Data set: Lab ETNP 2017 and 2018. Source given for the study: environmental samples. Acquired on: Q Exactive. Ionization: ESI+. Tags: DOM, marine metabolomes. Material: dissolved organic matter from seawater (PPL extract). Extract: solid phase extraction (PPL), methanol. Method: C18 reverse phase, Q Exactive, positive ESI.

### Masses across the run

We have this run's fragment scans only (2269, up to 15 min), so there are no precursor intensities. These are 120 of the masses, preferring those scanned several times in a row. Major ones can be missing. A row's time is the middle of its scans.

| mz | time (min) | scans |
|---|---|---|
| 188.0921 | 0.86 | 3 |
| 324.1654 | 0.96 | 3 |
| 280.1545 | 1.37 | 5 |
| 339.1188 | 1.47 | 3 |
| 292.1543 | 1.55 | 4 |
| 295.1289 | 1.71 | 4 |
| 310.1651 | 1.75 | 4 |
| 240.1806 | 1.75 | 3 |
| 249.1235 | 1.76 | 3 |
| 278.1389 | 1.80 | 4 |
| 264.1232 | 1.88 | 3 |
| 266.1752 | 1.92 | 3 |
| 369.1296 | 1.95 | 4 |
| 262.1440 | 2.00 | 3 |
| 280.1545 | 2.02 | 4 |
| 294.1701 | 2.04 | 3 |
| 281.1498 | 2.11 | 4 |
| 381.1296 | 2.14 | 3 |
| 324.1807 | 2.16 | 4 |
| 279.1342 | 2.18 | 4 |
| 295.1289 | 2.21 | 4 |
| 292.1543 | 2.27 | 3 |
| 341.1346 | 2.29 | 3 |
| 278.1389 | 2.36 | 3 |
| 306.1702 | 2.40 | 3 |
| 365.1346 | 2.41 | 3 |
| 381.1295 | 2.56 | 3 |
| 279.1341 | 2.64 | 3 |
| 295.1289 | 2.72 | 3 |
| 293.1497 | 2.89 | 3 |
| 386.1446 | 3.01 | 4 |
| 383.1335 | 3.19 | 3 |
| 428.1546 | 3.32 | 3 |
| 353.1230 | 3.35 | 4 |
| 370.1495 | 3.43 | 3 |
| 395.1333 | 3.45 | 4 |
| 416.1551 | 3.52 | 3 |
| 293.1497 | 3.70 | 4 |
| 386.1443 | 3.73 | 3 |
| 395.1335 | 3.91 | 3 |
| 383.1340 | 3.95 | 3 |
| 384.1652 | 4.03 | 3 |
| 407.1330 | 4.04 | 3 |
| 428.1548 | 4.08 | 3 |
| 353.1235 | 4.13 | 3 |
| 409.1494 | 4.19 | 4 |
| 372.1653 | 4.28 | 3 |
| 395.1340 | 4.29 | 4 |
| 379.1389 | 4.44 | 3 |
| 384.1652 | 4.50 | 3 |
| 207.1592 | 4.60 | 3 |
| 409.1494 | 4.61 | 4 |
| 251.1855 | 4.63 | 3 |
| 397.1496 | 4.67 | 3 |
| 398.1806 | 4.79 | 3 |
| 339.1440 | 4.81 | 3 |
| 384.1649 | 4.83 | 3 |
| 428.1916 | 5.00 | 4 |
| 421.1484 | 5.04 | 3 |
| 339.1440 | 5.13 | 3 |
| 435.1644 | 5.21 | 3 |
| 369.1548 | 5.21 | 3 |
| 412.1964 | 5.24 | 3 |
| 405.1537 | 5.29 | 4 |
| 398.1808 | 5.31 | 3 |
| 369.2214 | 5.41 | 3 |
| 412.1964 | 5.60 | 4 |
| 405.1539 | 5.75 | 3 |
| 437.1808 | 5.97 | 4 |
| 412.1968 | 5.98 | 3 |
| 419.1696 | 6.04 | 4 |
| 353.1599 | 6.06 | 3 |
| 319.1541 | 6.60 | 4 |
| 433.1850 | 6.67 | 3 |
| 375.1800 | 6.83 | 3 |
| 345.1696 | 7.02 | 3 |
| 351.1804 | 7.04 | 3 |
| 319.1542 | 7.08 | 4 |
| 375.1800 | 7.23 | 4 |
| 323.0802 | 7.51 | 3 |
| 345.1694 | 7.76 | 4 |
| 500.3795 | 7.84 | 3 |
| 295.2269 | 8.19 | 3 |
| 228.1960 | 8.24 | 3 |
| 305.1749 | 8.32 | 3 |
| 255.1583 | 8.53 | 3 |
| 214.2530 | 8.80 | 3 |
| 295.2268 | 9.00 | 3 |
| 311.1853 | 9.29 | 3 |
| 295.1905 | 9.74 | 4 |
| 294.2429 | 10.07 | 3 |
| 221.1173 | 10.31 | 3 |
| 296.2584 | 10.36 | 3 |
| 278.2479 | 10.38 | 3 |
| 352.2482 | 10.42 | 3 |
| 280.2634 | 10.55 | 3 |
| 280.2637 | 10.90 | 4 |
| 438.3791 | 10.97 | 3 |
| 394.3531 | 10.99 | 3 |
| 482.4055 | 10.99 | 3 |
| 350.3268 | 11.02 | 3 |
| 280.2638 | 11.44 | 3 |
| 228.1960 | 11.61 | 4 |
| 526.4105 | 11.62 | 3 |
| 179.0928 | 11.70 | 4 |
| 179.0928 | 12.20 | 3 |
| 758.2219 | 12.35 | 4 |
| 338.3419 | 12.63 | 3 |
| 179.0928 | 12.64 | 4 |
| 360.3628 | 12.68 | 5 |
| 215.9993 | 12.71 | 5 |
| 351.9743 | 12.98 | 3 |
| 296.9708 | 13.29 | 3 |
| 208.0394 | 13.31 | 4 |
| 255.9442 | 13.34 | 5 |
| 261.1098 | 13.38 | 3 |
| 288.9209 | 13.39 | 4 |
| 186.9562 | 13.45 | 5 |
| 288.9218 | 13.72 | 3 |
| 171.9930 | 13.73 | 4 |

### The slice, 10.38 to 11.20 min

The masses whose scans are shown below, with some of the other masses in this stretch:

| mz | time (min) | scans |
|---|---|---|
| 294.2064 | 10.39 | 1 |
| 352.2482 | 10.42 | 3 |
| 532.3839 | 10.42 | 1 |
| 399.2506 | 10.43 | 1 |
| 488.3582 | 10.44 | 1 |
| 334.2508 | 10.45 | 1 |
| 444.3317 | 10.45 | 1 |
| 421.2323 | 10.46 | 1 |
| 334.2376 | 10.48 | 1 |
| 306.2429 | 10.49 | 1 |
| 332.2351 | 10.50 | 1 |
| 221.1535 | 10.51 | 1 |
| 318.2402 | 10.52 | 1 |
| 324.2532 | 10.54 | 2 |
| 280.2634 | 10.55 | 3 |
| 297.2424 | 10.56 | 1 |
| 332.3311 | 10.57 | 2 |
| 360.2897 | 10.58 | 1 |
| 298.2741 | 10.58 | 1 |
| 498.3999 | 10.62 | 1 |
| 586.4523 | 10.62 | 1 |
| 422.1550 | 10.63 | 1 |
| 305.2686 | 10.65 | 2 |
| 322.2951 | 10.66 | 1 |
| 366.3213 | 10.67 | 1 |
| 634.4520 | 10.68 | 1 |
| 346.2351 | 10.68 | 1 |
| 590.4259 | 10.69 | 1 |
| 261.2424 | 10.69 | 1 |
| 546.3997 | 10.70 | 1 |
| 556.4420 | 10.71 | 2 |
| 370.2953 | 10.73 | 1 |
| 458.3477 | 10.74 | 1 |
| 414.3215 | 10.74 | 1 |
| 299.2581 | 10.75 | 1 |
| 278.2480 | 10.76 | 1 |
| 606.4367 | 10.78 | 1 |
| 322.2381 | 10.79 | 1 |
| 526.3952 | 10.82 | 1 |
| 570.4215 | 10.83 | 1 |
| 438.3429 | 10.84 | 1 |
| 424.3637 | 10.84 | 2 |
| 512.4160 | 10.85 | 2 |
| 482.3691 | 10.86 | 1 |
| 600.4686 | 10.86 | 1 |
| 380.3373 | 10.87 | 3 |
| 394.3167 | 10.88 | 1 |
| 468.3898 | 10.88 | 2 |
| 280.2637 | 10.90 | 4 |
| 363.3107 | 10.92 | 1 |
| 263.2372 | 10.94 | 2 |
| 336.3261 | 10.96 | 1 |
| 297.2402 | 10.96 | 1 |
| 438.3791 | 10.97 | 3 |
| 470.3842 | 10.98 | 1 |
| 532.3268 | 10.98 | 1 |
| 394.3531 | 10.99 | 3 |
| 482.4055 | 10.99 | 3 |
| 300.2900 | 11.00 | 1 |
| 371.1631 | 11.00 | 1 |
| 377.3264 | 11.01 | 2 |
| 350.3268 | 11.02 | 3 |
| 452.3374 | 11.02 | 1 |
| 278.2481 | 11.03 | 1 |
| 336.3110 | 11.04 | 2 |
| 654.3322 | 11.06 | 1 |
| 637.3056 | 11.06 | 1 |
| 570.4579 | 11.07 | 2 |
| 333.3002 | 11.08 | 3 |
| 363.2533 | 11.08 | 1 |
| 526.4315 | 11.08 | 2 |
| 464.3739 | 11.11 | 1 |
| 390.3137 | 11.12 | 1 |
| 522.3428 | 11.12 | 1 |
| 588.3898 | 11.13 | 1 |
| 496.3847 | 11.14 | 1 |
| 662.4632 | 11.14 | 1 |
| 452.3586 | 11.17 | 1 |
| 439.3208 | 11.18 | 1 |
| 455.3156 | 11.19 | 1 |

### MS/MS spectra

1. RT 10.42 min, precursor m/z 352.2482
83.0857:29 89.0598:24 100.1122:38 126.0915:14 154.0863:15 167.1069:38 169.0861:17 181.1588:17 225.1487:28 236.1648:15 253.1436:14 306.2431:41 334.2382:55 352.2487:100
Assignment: Ion formula C20H34NO4+; adduct and structure open. Confidence 1.00.
Assigned peaks:
- m/z 83.0857 C6H11+
- m/z 100.1122 C6H14N+
- m/z 126.0915 C7H12NO+
- m/z 154.0863 C8H12NO2+
- m/z 167.1069 C10H15O2+
- m/z 169.0861 C9H13O3+
- m/z 181.1588 C12H21O+
- m/z 225.1487 C13H21O3+
- m/z 236.1648 C14H22NO2+
- m/z 253.1436 C14H21O4+ (loss of C6H13N)
- m/z 306.2431 C19H32NO2+ (loss of CH2O2)
- m/z 334.2382 C20H32NO3+ (loss of H2O)
- m/z 352.2487 C20H34NO4+ (precursor)

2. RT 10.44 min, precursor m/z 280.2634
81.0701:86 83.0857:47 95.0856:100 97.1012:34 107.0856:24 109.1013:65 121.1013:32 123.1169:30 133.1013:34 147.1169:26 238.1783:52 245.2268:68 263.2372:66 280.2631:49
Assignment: Ion formula C18H34NO+; adduct and structure open. Confidence 0.99.
Assigned peaks:
- m/z 81.0701 C6H9+
- m/z 83.0857 C6H11+
- m/z 95.0856 C7H11+
- m/z 97.1012 C7H13+
- m/z 107.0856 C8H11+
- m/z 109.1013 C8H13+
- m/z 121.1013 C9H13+
- m/z 123.1169 C9H15+
- m/z 133.1013 C10H13+
- m/z 147.1169 C11H15+
- m/z 245.2268 C18H29+ (loss of H2O + NH3)
- m/z 263.2372 C18H31O+ (loss of NH3)
- m/z 280.2631 C18H34NO+ (precursor)

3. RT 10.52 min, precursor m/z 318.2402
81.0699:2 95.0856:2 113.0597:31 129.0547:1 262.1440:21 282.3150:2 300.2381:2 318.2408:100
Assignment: Ion formula C18H33NNaO2+; adduct and structure open. Another ion of the same compound would help confirm this. Confidence 0.98.
Assigned peaks:
- m/z 81.0699 C6H9+
- m/z 95.0856 C7H11+
- m/z 113.0597 C6H9O2+
- m/z 318.2408 C18H33NNaO2+ (precursor)

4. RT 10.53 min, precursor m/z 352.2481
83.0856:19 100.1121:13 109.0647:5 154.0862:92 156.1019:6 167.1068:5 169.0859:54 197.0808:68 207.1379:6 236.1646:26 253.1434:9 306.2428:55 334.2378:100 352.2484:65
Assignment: Ion formula C20H34NO4+; adduct and structure open. Confidence 1.00.
Assigned peaks:
- m/z 83.0856 C6H11+
- m/z 100.1121 C6H14N+
- m/z 109.0647 C7H9O+
- m/z 154.0862 C8H12NO2+
- m/z 156.1019 C8H14NO2+
- m/z 167.1068 C10H15O2+
- m/z 169.0859 C9H13O3+
- m/z 197.0808 C10H13O4+
- m/z 207.1379 C13H19O2+
- m/z 236.1646 C14H22NO2+
- m/z 253.1434 C14H21O4+ (loss of C6H13N)
- m/z 306.2428 C19H32NO2+ (loss of CH2O2)
- m/z 334.2378 C20H32NO3+ (loss of H2O)
- m/z 352.2484 C20H34NO4+ (precursor)

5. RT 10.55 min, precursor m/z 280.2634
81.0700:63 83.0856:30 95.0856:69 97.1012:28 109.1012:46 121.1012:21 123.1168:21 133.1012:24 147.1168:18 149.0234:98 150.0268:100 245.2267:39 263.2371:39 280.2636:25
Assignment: Ion formula C18H34NO+; adduct and structure open. Confidence 0.97.
Assigned peaks:
- m/z 81.0700 C6H9+
- m/z 83.0856 C6H11+
- m/z 95.0856 C7H11+
- m/z 97.1012 C7H13+
- m/z 109.1012 C8H13+
- m/z 121.1012 C9H13+
- m/z 123.1168 C9H15+
- m/z 133.1012 C10H13+
- m/z 147.1168 C11H15+
- m/z 245.2267 C18H29+ (loss of H2O + NH3)
- m/z 263.2371 C18H31O+ (loss of NH3)
- m/z 280.2636 C18H34NO+ (precursor)

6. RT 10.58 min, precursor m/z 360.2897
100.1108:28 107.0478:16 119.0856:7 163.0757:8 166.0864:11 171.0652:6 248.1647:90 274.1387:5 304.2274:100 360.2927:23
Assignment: Likely CC(C)(C)c1cc(CCC(=O)NC2CCCCC2)cc(C(C)(C)C)c1O (C23H37NO2, [M+H]+). Confidence 0.74. Likely class: Benzene and substituted derivatives.
Assigned peaks:
- m/z 119.0856 C9H11+
- m/z 163.0757 C10H11O2+
- m/z 166.0864 C9H12NO2+
- m/z 248.1647 C15H22NO2+
- m/z 304.2274 C19H30NO2+ (piece *c1cc(CCC(=O)NC2CCCCC2)cc(C(C)(C)C)c1O)
- m/z 360.2927 C23H38NO2+ (precursor)
Chance of each structure for C23H37NO2 [M+H]+:
- 0.74 CC(C)(C)c1cc(CCC(=O)NC2CCCCC2)cc(C(C)(C)C)c1O
- 0.26 not listed

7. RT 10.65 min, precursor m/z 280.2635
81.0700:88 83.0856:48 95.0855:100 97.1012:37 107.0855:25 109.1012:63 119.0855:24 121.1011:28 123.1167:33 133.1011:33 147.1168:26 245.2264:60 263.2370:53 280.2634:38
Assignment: Ion formula C18H34NO+; adduct and structure open. Confidence 0.99.
Assigned peaks:
- m/z 81.0700 C6H9+
- m/z 83.0856 C6H11+
- m/z 95.0855 C7H11+
- m/z 97.1012 C7H13+
- m/z 107.0855 C8H11+
- m/z 109.1012 C8H13+
- m/z 119.0855 C9H11+
- m/z 121.1011 C9H13+
- m/z 123.1167 C9H15+
- m/z 133.1011 C10H13+
- m/z 147.1168 C11H15+
- m/z 245.2264 C18H29+ (loss of H2O + NH3)
- m/z 263.2370 C18H31O+ (loss of NH3)
- m/z 280.2634 C18H34NO+ (precursor)

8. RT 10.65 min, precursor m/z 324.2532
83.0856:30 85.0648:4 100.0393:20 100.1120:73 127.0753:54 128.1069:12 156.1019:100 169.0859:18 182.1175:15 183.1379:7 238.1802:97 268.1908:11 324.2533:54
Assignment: Ion formula C19H34NO3+; adduct and structure open. Confidence 1.00.
Assigned peaks:
- m/z 83.0856 C6H11+
- m/z 85.0648 C5H9O+
- m/z 100.0393 C4H6NO2+
- m/z 100.1120 C6H14N+
- m/z 127.0753 C7H11O2+
- m/z 128.1069 C7H14NO+
- m/z 156.1019 C8H14NO2+
- m/z 169.0859 C9H13O3+
- m/z 182.1175 C10H16NO2+
- m/z 183.1379 C11H19O2+
- m/z 238.1802 C14H24NO2+ (loss of C5H10O)
- m/z 268.1908 C15H26NO3+ (loss of C4H8)
- m/z 324.2533 C19H34NO3+ (precursor)

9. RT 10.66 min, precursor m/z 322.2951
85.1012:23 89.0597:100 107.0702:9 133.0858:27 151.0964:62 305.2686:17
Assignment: [M+NH4]+ of C17H36O4; a weak lead is 2-[2-(2-undecoxyethoxy)ethoxy]ethanol, CCCCCCCCCCCOCCOCCOCCO or something close to it. Confidence 0.69.
Assigned peaks:
- m/z 85.1012 C6H13+
- m/z 107.0702 C4H11O3+
- m/z 151.0964 C6H15O4+
- m/z 305.2686 C17H37O4+ (loss of NH3)

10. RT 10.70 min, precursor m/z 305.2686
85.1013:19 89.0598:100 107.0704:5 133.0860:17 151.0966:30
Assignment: Appears at about the same time as scan 9, and together they fit one molecule, C17H36O4, as [M+NH4]+ there and [M+H]+ here. That would make the ion C17H37O4+.
Assigned peaks:
- m/z 85.1013 C6H13+
- m/z 107.0704 C4H11O3+
- m/z 151.0966 C6H15O4+

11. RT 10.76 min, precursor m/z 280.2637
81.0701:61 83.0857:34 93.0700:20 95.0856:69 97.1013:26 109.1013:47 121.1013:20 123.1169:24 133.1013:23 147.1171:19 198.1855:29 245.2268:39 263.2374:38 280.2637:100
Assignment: Ion formula C18H34NO+; adduct and structure open. Confidence 0.99. Likely class: Fatty Acyls.
Assigned peaks:
- m/z 81.0701 C6H9+
- m/z 83.0857 C6H11+
- m/z 93.0700 C7H9+
- m/z 95.0856 C7H11+
- m/z 97.1013 C7H13+
- m/z 109.1013 C8H13+
- m/z 121.1013 C9H13+
- m/z 123.1169 C9H15+
- m/z 133.1013 C10H13+
- m/z 147.1171 C11H15+
- m/z 198.1855 C12H24NO+ (loss of C6H10)
- m/z 245.2268 C18H29+ (loss of H2O + NH3)
- m/z 263.2374 C18H31O+ (loss of NH3)
- m/z 280.2637 C18H34NO+ (precursor)

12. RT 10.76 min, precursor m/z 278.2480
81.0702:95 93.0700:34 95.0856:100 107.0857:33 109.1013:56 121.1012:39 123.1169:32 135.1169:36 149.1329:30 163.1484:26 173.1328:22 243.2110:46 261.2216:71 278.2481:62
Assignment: Ion formula C18H32NO+; adduct and structure open. Confidence 0.96.
Assigned peaks:
- m/z 81.0702 C6H9+
- m/z 93.0700 C7H9+
- m/z 95.0856 C7H11+
- m/z 107.0857 C8H11+
- m/z 109.1013 C8H13+
- m/z 121.1012 C9H13+
- m/z 123.1169 C9H15+
- m/z 135.1169 C10H15+
- m/z 149.1329 C11H17+
- m/z 163.1484 C12H19+
- m/z 243.2110 C18H27+ (loss of H2O + NH3)
- m/z 261.2216 C18H29O+ (loss of NH3)
- m/z 278.2481 C18H32NO+ (precursor)

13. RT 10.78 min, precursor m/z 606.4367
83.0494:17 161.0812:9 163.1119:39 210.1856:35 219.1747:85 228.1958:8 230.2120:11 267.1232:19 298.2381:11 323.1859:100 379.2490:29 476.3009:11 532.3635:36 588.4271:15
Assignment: C35H60NO7+; most likely C35H59NO7 as [M+H]+. No structure assigned. Confidence 0.79.
Assigned peaks:
- m/z 83.0494 C5H7O+
- m/z 161.0812 C7H13O4+
- m/z 163.1119 C11H15O+
- m/z 210.1856 C13H24NO+
- m/z 219.1747 C15H23O+
- m/z 228.1958 C13H26NO2+
- m/z 230.2120 C13H28NO2+
- m/z 267.1232 C14H19O5+
- m/z 298.2381 C17H32NO3+
- m/z 323.1859 C18H27O5+
- m/z 379.2490 C22H35O5+
- m/z 476.3009 C27H42NO6+
- m/z 532.3635 C31H50NO6+ (loss of C4H10O)
- m/z 588.4271 C35H58NO6+ (loss of H2O)

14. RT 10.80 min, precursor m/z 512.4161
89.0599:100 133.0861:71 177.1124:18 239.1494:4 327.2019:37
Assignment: C26H58NO8+; most likely C26H54O8 as [M+NH4]+. No structure assigned. Confidence 0.96. Likely class: Organooxygen compounds.
Assigned peaks:
- m/z 89.0599 C4H9O2+
- m/z 133.0861 C6H13O3+
- m/z 177.1124 C8H17O4+
- m/z 239.1494 C10H23O6+
- m/z 327.2019 C14H31O8+

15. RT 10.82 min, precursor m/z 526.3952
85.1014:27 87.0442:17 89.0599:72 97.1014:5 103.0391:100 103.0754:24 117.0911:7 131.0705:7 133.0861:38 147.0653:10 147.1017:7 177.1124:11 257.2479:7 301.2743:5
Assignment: C26H56NO9+; most likely C26H52O9 as [M+NH4]+. No structure assigned. Confidence 0.96.
Assigned peaks:
- m/z 85.1014 C6H13+
- m/z 87.0442 C4H7O2+
- m/z 89.0599 C4H9O2+
- m/z 97.1014 C7H13+
- m/z 103.0391 C4H7O3+
- m/z 103.0754 C5H11O2+
- m/z 117.0911 C6H13O2+
- m/z 131.0705 C6H11O3+
- m/z 133.0861 C6H13O3+
- m/z 147.0653 C6H11O4+
- m/z 147.1017 C7H15O3+
- m/z 177.1124 C8H17O4+
- m/z 257.2479 C16H33O2+
- m/z 301.2743 C18H37O3+
Chance of each structure for C26H52O9 [M+NH4]+:
- 0.18 CCCCCCCCCCCCOCCOCCOCCOCCOCCOCCOCC(=O)O
- 0.82 not listed

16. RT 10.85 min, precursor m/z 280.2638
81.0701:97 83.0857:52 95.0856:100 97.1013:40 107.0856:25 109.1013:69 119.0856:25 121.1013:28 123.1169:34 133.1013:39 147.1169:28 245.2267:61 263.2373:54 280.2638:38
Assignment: Ion formula C18H34NO+; adduct and structure open. Confidence 0.99. Likely class: Fatty Acyls.
Assigned peaks:
- m/z 81.0701 C6H9+
- m/z 83.0857 C6H11+
- m/z 95.0856 C7H11+
- m/z 97.1013 C7H13+
- m/z 107.0856 C8H11+
- m/z 109.1013 C8H13+
- m/z 119.0856 C9H11+
- m/z 121.1013 C9H13+
- m/z 123.1169 C9H15+
- m/z 133.1013 C10H13+
- m/z 147.1169 C11H15+
- m/z 245.2267 C18H29+ (loss of H2O + NH3)
- m/z 263.2373 C18H31O+ (loss of NH3)
- m/z 280.2638 C18H34NO+ (precursor)

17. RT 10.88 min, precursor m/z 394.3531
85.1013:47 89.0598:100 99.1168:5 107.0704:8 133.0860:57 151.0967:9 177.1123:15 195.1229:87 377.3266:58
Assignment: C21H48NO5+; most likely C21H44O5 as [M+NH4]+. No structure assigned. Confidence 0.99.
Assigned peaks:
- m/z 85.1013 C6H13+
- m/z 99.1168 C7H15+
- m/z 107.0704 C4H11O3+
- m/z 151.0967 C6H15O4+
- m/z 195.1229 C8H19O5+
- m/z 377.3266 C21H45O5+ (loss of NH3)
Chance of each structure for C21H44O5 [M+NH4]+:
- 0.39 2-[2-[2-(2-tridecoxyethoxy)ethoxy]ethoxy]ethanol, CCCCCCCCCCCCCOCCOCCOCCOCCO
- 0.11 2-[2-[2-[2-(11-methyldodecoxy)ethoxy]ethoxy]ethoxy]ethanol, CC(C)CCCCCCCCCCOCCOCCOCCOCCO
- 0.03 CCCCCCCCCC(C)CCOCCOCCOCCOCCO (in silico)
- 0.47 not listed

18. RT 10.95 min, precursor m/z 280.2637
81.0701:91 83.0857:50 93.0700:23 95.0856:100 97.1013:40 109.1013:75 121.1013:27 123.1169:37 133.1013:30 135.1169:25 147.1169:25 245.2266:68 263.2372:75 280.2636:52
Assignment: Ion formula C18H34NO+; adduct and structure open. Confidence 0.99.
Assigned peaks:
- m/z 81.0701 C6H9+
- m/z 83.0857 C6H11+
- m/z 93.0700 C7H9+
- m/z 95.0856 C7H11+
- m/z 97.1013 C7H13+
- m/z 109.1013 C8H13+
- m/z 121.1013 C9H13+
- m/z 123.1169 C9H15+
- m/z 133.1013 C10H13+
- m/z 135.1169 C10H15+
- m/z 147.1169 C11H15+
- m/z 245.2266 C18H29+ (loss of H2O + NH3)
- m/z 263.2372 C18H31O+ (loss of NH3)
- m/z 280.2636 C18H34NO+ (precursor)

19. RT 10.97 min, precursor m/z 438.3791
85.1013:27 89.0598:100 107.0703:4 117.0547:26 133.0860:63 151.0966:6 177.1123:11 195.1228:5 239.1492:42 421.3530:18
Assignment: C23H52NO6+; most likely C23H48O6 as [M+NH4]+. No structure assigned. Confidence 0.97. Likely class: Organooxygen compounds.
Assigned peaks:
- m/z 85.1013 C6H13+
- m/z 107.0703 C4H11O3+
- m/z 117.0547 C5H9O3+
- m/z 151.0966 C6H15O4+
- m/z 195.1228 C8H19O5+
- m/z 239.1492 C10H23O6+
- m/z 421.3530 C23H49O6+ (loss of NH3)

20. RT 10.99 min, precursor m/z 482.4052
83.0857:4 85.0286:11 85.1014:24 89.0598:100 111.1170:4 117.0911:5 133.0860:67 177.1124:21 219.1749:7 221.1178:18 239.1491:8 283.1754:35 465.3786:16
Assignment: C25H56NO7+; most likely C25H52O7 as [M+NH4]+. No structure assigned. Confidence 0.96. Likely class: Organooxygen compounds.
Assigned peaks:
- m/z 83.0857 C6H11+
- m/z 85.0286 C4H5O2+
- m/z 85.1014 C6H13+
- m/z 111.1170 C8H15+
- m/z 117.0911 C6H13O2+
- m/z 219.1749 C15H23O+
- m/z 239.1491 C10H23O6+
- m/z 283.1754 C12H27O7+
- m/z 465.3786 C25H53O7+ (loss of NH3)

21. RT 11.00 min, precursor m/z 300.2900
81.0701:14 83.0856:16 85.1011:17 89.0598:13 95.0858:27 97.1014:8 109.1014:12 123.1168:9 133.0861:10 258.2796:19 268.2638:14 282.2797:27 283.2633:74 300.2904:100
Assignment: [M+H]+ of C18H37NO2; probably Palmitoylethanolamide, CCCCCCCCCCCCCCCC(=O)NCCO or a near isomer. Confidence 0.74. Likely class: Organonitrogen compounds.
Assigned peaks:
- m/z 81.0701 C6H9+
- m/z 83.0856 C6H11+
- m/z 85.1011 C6H13+
- m/z 95.0858 C7H11+
- m/z 97.1014 C7H13+
- m/z 109.1014 C8H13+
- m/z 123.1168 C9H15+
- m/z 258.2796 C16H36NO+ (loss of C2H2O)
- m/z 268.2638 C17H34NO+ (loss of CH4O)
- m/z 282.2797 C18H36NO+ (loss of H2O)
- m/z 283.2633 C18H35O2+ (loss of NH3)
- m/z 300.2904 C18H38NO2+ (precursor)

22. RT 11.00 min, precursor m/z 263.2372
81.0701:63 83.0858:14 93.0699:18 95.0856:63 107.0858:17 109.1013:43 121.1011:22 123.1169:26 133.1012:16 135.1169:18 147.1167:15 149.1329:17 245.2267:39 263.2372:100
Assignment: Ion formula C18H31O+; adduct and structure open. Confidence 1.00. Likely class: Fatty Acyls.
Assigned peaks:
- m/z 81.0701 C6H9+
- m/z 83.0858 C6H11+
- m/z 93.0699 C7H9+
- m/z 95.0856 C7H11+
- m/z 107.0858 C8H11+
- m/z 109.1013 C8H13+
- m/z 121.1011 C9H13+
- m/z 123.1169 C9H15+
- m/z 133.1012 C10H13+
- m/z 135.1169 C10H15+
- m/z 147.1167 C11H15+
- m/z 149.1329 C11H17+
- m/z 245.2267 C18H29+ (loss of H2O)
- m/z 263.2372 C18H31O+ (precursor)

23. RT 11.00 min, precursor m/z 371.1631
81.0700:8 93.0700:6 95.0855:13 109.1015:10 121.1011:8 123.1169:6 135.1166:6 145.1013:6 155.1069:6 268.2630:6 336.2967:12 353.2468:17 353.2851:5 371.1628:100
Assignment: Likely siloxane background ion. This scan alone may not settle the call. Confidence 0.93.

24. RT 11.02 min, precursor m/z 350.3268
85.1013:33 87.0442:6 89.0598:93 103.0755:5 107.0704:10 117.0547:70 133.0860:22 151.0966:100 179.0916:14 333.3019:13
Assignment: C19H44NO4+; most likely C19H40O4 as [M+NH4]+. No structure assigned. Confidence 0.99. Likely class: Organooxygen compounds.
Assigned peaks:
- m/z 85.1013 C6H13+
- m/z 87.0442 C4H7O2+
- m/z 103.0755 C5H11O2+
- m/z 107.0704 C4H11O3+
- m/z 117.0547 C5H9O3+
- m/z 151.0966 C6H15O4+
Chance of each structure for C19H40O4 [M+NH4]+:
- 0.48 2-[2-(2-tridecoxyethoxy)ethoxy]ethanol, CCCCCCCCCCCCCOCCOCCOCCO
- 0.52 not listed

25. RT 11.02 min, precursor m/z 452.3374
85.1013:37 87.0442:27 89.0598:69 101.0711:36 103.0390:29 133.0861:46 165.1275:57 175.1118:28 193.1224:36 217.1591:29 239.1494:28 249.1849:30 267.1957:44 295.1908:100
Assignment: Tentative composition C26H46NO5+. Confidence 0.78.
Assigned peaks:
- m/z 85.1013 C6H13+
- m/z 87.0442 C4H7O2+
- m/z 103.0390 C4H7O3+
- m/z 165.1275 C11H17O+
- m/z 175.1118 C12H15O+
- m/z 193.1224 C12H17O2+
- m/z 217.1591 C15H21O+
- m/z 249.1849 C16H25O2+
- m/z 267.1957 C16H27O3+
- m/z 295.1908 C17H27O4+

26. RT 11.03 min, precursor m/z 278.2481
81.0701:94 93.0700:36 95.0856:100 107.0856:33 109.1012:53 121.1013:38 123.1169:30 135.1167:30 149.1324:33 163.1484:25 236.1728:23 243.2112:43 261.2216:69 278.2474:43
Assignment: Ion formula C18H32NO+; adduct and structure open. Confidence 0.96.
Assigned peaks:
- m/z 81.0701 C6H9+
- m/z 93.0700 C7H9+
- m/z 95.0856 C7H11+
- m/z 107.0856 C8H11+
- m/z 109.1012 C8H13+
- m/z 121.1013 C9H13+
- m/z 123.1169 C9H15+
- m/z 135.1167 C10H15+
- m/z 149.1324 C11H17+
- m/z 163.1484 C12H19+
- m/z 243.2112 C18H27+ (loss of H2O + NH3)
- m/z 261.2216 C18H29O+ (loss of NH3)
- m/z 278.2474 C18H32NO+ (precursor)

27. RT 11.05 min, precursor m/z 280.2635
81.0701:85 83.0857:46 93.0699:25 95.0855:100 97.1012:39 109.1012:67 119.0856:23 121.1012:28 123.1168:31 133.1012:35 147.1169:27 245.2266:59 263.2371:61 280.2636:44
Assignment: Ion formula C18H34NO+; adduct and structure open. Confidence 0.99. Likely class: Fatty Acyls.
Assigned peaks:
- m/z 81.0701 C6H9+
- m/z 83.0857 C6H11+
- m/z 93.0699 C7H9+
- m/z 95.0855 C7H11+
- m/z 97.1012 C7H13+
- m/z 109.1012 C8H13+
- m/z 119.0856 C9H11+
- m/z 121.1012 C9H13+
- m/z 123.1168 C9H15+
- m/z 133.1012 C10H13+
- m/z 147.1169 C11H15+
- m/z 245.2266 C18H29+ (loss of H2O + NH3)
- m/z 263.2371 C18H31O+ (loss of NH3)
- m/z 280.2636 C18H34NO+ (precursor)

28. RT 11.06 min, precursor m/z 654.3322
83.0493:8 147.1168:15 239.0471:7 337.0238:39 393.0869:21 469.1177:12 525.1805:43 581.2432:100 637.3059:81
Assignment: [M+NH4]+ of C33H50O8P2; best candidate, uncertain: CC(C)(C)c1ccc(OP2(=O)OCC3(CO2)COP(=O)(Oc2ccc(C(C)(C)C)cc2C(C)(C)C)OC3)c(C(C)(C)C)c1. Confidence 0.66. Likely class: Organic phosphoric acids and derivatives.
Assigned peaks:
- m/z 83.0493 C5H7O+
- m/z 147.1168 C11H15+
- m/z 239.0471 C11H12O4P+
- m/z 337.0238 C11H15O8P2+
- m/z 393.0869 C15H23O8P2+
- m/z 469.1177 C21H27O8P2+
- m/z 525.1805 C25H35O8P2+
- m/z 581.2432 C29H43O8P2+ (loss of C4H11N)
- m/z 637.3059 C33H51O8P2+ (loss of NH3)
Chance of each structure for C33H50O8P2 [M+NH4]+:
- 0.66 CC(C)(C)c1ccc(OP2(=O)OCC3(CO2)COP(=O)(Oc2ccc(C(C)(C)C)cc2C(C)(C)C)OC3)c(C(C)(C)C)c1
- 0.34 not listed

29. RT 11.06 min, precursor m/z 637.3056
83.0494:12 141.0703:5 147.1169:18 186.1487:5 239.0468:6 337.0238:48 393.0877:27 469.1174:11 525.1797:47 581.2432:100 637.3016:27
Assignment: Elutes with scan 28, and together they fit one molecule, C33H50O8P2, as [M+NH4]+ there and [M+H]+ here. [M+H]+ of C33H50O8P2; best candidate, uncertain: CC(C)(C)c1ccc(OP2(=O)OCC3(CO2)COP(=O)(Oc2ccc(C(C)(C)C)cc2C(C)(C)C)OC3)c(C(C)(C)C)c1. Confidence 0.64. Likely class: Organic phosphoric acids and derivatives.
Assigned peaks:
- m/z 83.0494 C5H7O+
- m/z 141.0703 C11H9+
- m/z 147.1169 C11H15+
- m/z 239.0468 C11H12O4P+
- m/z 337.0238 C11H15O8P2+
- m/z 393.0877 C15H23O8P2+
- m/z 469.1174 C21H27O8P2+
- m/z 525.1797 C25H35O8P2+
- m/z 581.2432 C29H43O8P2+ (loss of C4H8)
- m/z 637.3016 C33H51O8P2+ (precursor)
Chance of each structure for C33H50O8P2 [M+H]+:
- 0.64 CC(C)(C)c1ccc(OP2(=O)OCC3(CO2)COP(=O)(Oc2ccc(C(C)(C)C)cc2C(C)(C)C)OC3)c(C(C)(C)C)c1
- 0.36 not listed

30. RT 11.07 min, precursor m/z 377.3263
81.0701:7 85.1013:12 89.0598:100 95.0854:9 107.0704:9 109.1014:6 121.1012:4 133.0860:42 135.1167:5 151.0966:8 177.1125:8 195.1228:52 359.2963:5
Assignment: Elutes with scan 17, and together they fit one molecule, C21H44O5, as [M+NH4]+ there and [M+H]+ here. [M+H]+ of C21H44O5; a weak lead is 2-[2-[2-(2-tridecoxyethoxy)ethoxy]ethoxy]ethanol, CCCCCCCCCCCCCOCCOCCOCCOCCO or something close to it. Confidence 0.60. Likely class: Organooxygen compounds.
Assigned peaks:
- m/z 81.0701 C6H9+
- m/z 85.1013 C6H13+
- m/z 95.0854 C7H11+
- m/z 107.0704 C4H11O3+
- m/z 109.1014 C8H13+
- m/z 121.1012 C9H13+
- m/z 135.1167 C10H15+
- m/z 151.0966 C6H15O4+
- m/z 195.1228 C8H19O5+

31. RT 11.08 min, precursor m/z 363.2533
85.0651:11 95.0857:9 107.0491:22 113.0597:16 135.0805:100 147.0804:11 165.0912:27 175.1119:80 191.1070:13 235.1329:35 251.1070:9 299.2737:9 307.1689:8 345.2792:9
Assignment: Tentative composition C22H35O4+. Confidence 0.82.
Assigned peaks:
- m/z 85.0651 C5H9O+
- m/z 95.0857 C7H11+
- m/z 107.0491 C7H7O+
- m/z 113.0597 C6H9O2+
- m/z 135.0805 C9H11O+
- m/z 147.0804 C10H11O+
- m/z 165.0912 C10H13O2+
- m/z 175.1119 C12H15O+
- m/z 191.1070 C12H15O2+
- m/z 235.1329 C14H19O3+

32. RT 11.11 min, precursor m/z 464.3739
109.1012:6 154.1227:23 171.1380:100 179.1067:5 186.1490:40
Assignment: Tentative composition C28H50NO4+. Confidence 0.89.
Assigned peaks:
- m/z 109.1012 C8H13+
- m/z 154.1227 C9H16NO+
- m/z 171.1380 C10H19O2+
- m/z 179.1067 C11H15O2+
- m/z 186.1490 C10H20NO2+

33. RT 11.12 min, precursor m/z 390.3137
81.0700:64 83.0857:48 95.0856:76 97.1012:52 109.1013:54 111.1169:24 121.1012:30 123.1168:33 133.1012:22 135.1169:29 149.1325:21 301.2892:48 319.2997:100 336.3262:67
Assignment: Fragments with one fitting formula: 149.1325 C11H17+, 135.1169 C10H15+, 133.1012 C10H13+, 123.1168 C9H15+, 121.1012 C9H13+, 111.1169 C8H15+, 109.1013 C8H13+, 97.1012 C7H13+, 95.0856 C7H11+, 83.0857 C6H11+, 81.0700 C6H9+.

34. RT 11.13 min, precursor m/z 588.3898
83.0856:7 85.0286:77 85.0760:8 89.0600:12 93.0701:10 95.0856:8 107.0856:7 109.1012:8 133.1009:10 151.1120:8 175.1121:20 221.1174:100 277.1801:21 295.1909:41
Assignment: Tentative formulas, best first: C34H54NO7+ 0.89. Under C34H54NO7+: fragment formulas: 295.1909 C17H27O4+, 277.1801 C17H25O3+, 221.1174 C13H17O3+, 175.1121 C12H15O+, 151.1120 C10H15O+, 133.1009 C10H13+, 109.1012 C8H13+, 107.0856 C8H11+, 95.0856 C7H11+, 93.0701 C7H9+, 85.0286 C4H5O2+, 83.0856 C6H11+.

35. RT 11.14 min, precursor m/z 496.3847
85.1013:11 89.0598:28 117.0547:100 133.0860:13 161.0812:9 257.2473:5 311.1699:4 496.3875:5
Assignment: [M+NH4]+ of C25H50O8; probably CCCCCCCCCCCCOCCOCCOCCOCCOCCOCC(=O)OC or a near isomer. Confidence 0.73. Likely class: Carboxylic acids and derivatives.
Assigned peaks:
- m/z 85.1013 C6H13+
- m/z 89.0598 C4H9O2+
- m/z 117.0547 C5H9O3+
- m/z 133.0860 C6H13O3+
- m/z 161.0812 C7H13O4+
- m/z 257.2473 C16H33O2+
- m/z 311.1699 C13H27O8+
- m/z 496.3875 C25H54NO8+ (precursor)

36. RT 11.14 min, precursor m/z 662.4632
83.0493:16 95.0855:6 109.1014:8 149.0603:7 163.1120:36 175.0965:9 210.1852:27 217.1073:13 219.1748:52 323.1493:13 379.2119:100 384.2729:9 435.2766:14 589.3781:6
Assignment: Tentative composition C38H64NO8+. Confidence 0.53.
Assigned peaks:
- m/z 83.0493 C5H7O+
- m/z 95.0855 C7H11+
- m/z 109.1014 C8H13+
- m/z 149.0603 C9H9O2+
- m/z 163.1120 C11H15O+
- m/z 175.0965 C8H15O4+
- m/z 210.1852 C13H24NO+
- m/z 217.1073 C10H17O5+
- m/z 219.1748 C15H23O+
- m/z 323.1493 C17H23O6+
- m/z 379.2119 C21H31O6+

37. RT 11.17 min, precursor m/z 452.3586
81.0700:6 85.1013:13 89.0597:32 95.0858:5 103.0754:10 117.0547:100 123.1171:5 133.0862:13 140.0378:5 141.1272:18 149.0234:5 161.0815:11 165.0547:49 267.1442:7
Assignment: [M+NH4]+ of C23H46O7; a weak lead is CCCCCCCCCCCCOCCOCCOCCOCCOCC(=O)OC or something close to it. Confidence 0.56. Likely class: Carboxylic acids and derivatives.
Assigned peaks:
- m/z 81.0700 C6H9+
- m/z 85.1013 C6H13+
- m/z 89.0597 C4H9O2+
- m/z 95.0858 C7H11+
- m/z 103.0754 C5H11O2+
- m/z 117.0547 C5H9O3+
- m/z 123.1171 C9H15+
- m/z 133.0862 C6H13O3+
- m/z 141.1272 C9H17O+
- m/z 161.0815 C7H13O4+
- m/z 165.0547 C9H9O3+
- m/z 267.1442 C11H23O7+

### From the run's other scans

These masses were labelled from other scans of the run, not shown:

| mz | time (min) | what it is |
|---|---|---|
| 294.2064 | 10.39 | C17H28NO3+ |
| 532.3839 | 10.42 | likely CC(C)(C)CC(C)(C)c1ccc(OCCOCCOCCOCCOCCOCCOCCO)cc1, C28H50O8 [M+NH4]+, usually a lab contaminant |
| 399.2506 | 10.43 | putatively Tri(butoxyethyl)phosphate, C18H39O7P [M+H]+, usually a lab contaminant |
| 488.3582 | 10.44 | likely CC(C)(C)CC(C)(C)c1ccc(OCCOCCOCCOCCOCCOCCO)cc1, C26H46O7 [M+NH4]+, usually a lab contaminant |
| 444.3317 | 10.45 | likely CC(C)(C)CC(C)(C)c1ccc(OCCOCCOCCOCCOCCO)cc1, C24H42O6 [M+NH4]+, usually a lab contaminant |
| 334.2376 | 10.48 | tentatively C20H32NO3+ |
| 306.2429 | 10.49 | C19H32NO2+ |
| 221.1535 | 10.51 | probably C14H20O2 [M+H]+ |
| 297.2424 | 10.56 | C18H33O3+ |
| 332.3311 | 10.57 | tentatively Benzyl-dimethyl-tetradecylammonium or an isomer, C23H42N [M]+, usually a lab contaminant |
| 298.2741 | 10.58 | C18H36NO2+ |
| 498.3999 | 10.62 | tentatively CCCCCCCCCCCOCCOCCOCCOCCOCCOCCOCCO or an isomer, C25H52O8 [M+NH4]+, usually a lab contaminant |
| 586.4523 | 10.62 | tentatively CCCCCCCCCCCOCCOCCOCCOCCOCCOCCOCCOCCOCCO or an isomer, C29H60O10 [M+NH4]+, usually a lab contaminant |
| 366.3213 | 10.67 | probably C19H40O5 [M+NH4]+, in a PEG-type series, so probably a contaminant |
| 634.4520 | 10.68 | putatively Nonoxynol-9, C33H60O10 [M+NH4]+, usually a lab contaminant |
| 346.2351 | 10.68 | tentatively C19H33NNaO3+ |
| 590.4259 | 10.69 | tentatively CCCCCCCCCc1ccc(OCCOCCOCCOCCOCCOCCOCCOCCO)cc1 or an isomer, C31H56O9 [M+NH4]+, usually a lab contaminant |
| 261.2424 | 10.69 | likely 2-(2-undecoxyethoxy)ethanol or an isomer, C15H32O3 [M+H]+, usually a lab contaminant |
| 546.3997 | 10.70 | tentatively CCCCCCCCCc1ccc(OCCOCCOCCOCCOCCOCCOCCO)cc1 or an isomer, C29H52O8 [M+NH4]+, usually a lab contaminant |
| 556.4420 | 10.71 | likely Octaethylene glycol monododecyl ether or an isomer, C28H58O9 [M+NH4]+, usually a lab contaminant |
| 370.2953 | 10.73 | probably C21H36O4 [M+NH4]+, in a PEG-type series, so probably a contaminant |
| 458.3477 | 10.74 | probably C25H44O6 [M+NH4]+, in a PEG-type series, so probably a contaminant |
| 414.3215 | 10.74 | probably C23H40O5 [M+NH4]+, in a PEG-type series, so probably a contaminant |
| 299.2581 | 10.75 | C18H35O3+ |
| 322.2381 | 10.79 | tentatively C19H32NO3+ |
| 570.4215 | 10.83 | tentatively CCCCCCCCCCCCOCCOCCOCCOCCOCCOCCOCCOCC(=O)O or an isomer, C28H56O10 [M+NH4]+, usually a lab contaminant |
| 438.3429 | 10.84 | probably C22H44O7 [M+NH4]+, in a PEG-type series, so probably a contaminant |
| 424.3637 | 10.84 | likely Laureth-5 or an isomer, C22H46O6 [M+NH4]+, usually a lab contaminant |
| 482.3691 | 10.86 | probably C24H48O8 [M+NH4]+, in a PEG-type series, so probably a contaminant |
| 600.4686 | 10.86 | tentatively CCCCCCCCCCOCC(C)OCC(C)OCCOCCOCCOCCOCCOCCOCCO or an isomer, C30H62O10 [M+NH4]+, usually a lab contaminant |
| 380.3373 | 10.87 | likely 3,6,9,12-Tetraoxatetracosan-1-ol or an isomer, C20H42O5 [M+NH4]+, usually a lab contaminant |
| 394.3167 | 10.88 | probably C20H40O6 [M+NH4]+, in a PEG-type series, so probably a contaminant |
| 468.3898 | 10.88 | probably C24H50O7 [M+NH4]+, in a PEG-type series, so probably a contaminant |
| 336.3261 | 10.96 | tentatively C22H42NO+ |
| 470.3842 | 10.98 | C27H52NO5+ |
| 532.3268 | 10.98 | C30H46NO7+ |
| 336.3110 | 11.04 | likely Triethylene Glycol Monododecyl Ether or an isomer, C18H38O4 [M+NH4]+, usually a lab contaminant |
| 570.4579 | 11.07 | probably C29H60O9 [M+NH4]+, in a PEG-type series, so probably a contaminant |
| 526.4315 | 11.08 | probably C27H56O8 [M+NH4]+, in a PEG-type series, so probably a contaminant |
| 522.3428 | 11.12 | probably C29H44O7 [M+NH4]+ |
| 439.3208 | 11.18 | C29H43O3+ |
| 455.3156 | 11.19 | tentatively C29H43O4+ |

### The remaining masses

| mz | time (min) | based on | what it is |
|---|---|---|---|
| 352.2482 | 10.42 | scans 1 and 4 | C20H34NO4+ |
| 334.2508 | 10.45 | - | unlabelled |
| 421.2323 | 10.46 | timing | probably [M+Na]+ of the molecule that gives 399.2506 (putatively Tri(butoxyethyl)phosphate), usually a lab contaminant |
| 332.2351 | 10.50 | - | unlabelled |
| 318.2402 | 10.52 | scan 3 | probably C18H33NNaO2+ |
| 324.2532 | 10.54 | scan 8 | C19H34NO3+ |
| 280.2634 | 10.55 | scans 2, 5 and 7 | C18H34NO+ |
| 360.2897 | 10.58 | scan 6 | likely CC(C)(C)c1cc(CCC(=O)NC2CCCCC2)cc(C(C)(C)C)c1O, C23H37NO2 [M+H]+, usually a lab contaminant |
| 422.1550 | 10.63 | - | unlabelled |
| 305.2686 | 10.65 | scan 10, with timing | probably [M+H]+ of the molecule that gives 322.2951 (tentatively 2-[2-(2-undecoxyethoxy)ethoxy]ethanol or an isomer), usually a lab contaminant |
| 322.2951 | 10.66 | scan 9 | tentatively 2-[2-(2-undecoxyethoxy)ethoxy]ethanol or an isomer, C17H36O4 [M+NH4]+, usually a lab contaminant |
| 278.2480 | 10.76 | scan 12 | C18H32NO+ |
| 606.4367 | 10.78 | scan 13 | probably C35H59NO7 [M+H]+ |
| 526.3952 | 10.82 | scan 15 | probably C26H52O9 [M+NH4]+, in a PEG-type series, so probably a contaminant |
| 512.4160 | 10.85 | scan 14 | probably C26H54O8 [M+NH4]+, in a PEG-type series, so probably a contaminant |
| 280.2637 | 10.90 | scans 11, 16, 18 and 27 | C18H34NO+ |
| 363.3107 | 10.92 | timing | probably [M+H]+ of the molecule that gives 380.3373 (likely 3,6,9,12-Tetraoxatetracosan-1-ol or an isomer), usually a lab contaminant |
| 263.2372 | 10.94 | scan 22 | C18H31O+ |
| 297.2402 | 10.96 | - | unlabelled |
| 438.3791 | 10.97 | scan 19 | probably C23H48O6 [M+NH4]+, in a PEG-type series, so probably a contaminant |
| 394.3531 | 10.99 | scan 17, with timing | probably [M+NH4]+ of the molecule that gives 377.3264 (C21H44O5), usually a lab contaminant |
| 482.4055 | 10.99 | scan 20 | probably C25H52O7 [M+NH4]+, in a PEG-type series, so probably a contaminant |
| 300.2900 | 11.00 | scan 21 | likely Palmitoylethanolamide or an isomer, C18H37NO2 [M+H]+ |
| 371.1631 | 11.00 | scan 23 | probably a siloxane background ion |
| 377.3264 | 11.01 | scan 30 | tentatively 2-[2-[2-(2-tridecoxyethoxy)ethoxy]ethoxy]ethanol or an isomer, C21H44O5 [M+H]+, usually a lab contaminant |
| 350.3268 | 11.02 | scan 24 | probably C19H40O4 [M+NH4]+, in a PEG-type series, so probably a contaminant |
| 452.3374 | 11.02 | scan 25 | tentatively C26H46NO5+ |
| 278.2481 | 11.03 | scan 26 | C18H32NO+ |
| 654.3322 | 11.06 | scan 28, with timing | probably [M+NH4]+ of the molecule that gives 637.3056 (C33H50O8P2), usually a lab contaminant |
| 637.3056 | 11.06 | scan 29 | tentatively CC(C)(C)c1ccc(OP2(=O)OCC3(CO2)COP(=O)(Oc2ccc(C(C)(C)C)cc2C(C)(C)C)OC3)c(C(C)(C)C)c1, C33H50O8P2 [M+H]+, usually a lab contaminant |
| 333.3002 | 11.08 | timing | probably [M+H]+ of the molecule that gives 350.3268 (C19H40O4), in a PEG-type series, so probably a contaminant |
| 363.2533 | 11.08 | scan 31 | tentatively C22H35O4+ |
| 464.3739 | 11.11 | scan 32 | tentatively C28H50NO4+ |
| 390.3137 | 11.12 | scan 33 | unlabelled |
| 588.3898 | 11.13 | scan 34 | unlabelled |
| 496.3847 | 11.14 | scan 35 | likely CCCCCCCCCCCCOCCOCCOCCOCCOCCOCC(=O)OC or an isomer, C25H50O8 [M+NH4]+, usually a lab contaminant |
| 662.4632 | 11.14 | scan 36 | tentatively C38H64NO8+ |
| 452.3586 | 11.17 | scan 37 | tentatively CCCCCCCCCCCCOCCOCCOCCOCCOCC(=O)OC or an isomer, C23H46O7 [M+NH4]+, usually a lab contaminant |

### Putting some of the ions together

- At 10.43 min, 2 masses probably come from one molecule, putatively Tri(butoxyethyl)phosphate (C18H39O7P), usually a lab contaminant: 399.2506 [M+H]+ and 421.2323 [M+Na]+.
- At 10.66 min, 2 masses probably come from one molecule, tentatively 2-[2-(2-undecoxyethoxy)ethoxy]ethanol or an isomer (C17H36O4), usually a lab contaminant: 322.2951 [M+NH4]+ and 305.2686 [M+H]+.
- At 10.87 min, 2 masses probably come from one molecule, likely 3,6,9,12-Tetraoxatetracosan-1-ol or an isomer (C20H42O5), usually a lab contaminant: 380.3373 [M+NH4]+ and 363.3107 [M+H]+.
- At 11.01 min, 2 masses probably come from one molecule, tentatively 2-[2-[2-(2-tridecoxyethoxy)ethoxy]ethoxy]ethanol or an isomer (C21H44O5), usually a lab contaminant: 377.3264 [M+H]+ and 394.3531 [M+NH4]+.
- At 11.02 min, 2 masses probably come from one molecule, C19H40O4, in a PEG-type series, so probably a contaminant: 350.3268 [M+NH4]+ and 333.3002 [M+H]+.
- At 11.06 min, 2 masses probably come from one molecule, tentatively CC(C)(C)c1ccc(OP2(=O)OCC3(CO2)COP(=O)(Oc2ccc(C(C)(C)C)cc2C(C)(C)C)OC3)c(C(C)(C)C)c1 (C33H50O8P2), usually a lab contaminant: 637.3056 [M+H]+ and 654.3322 [M+NH4]+.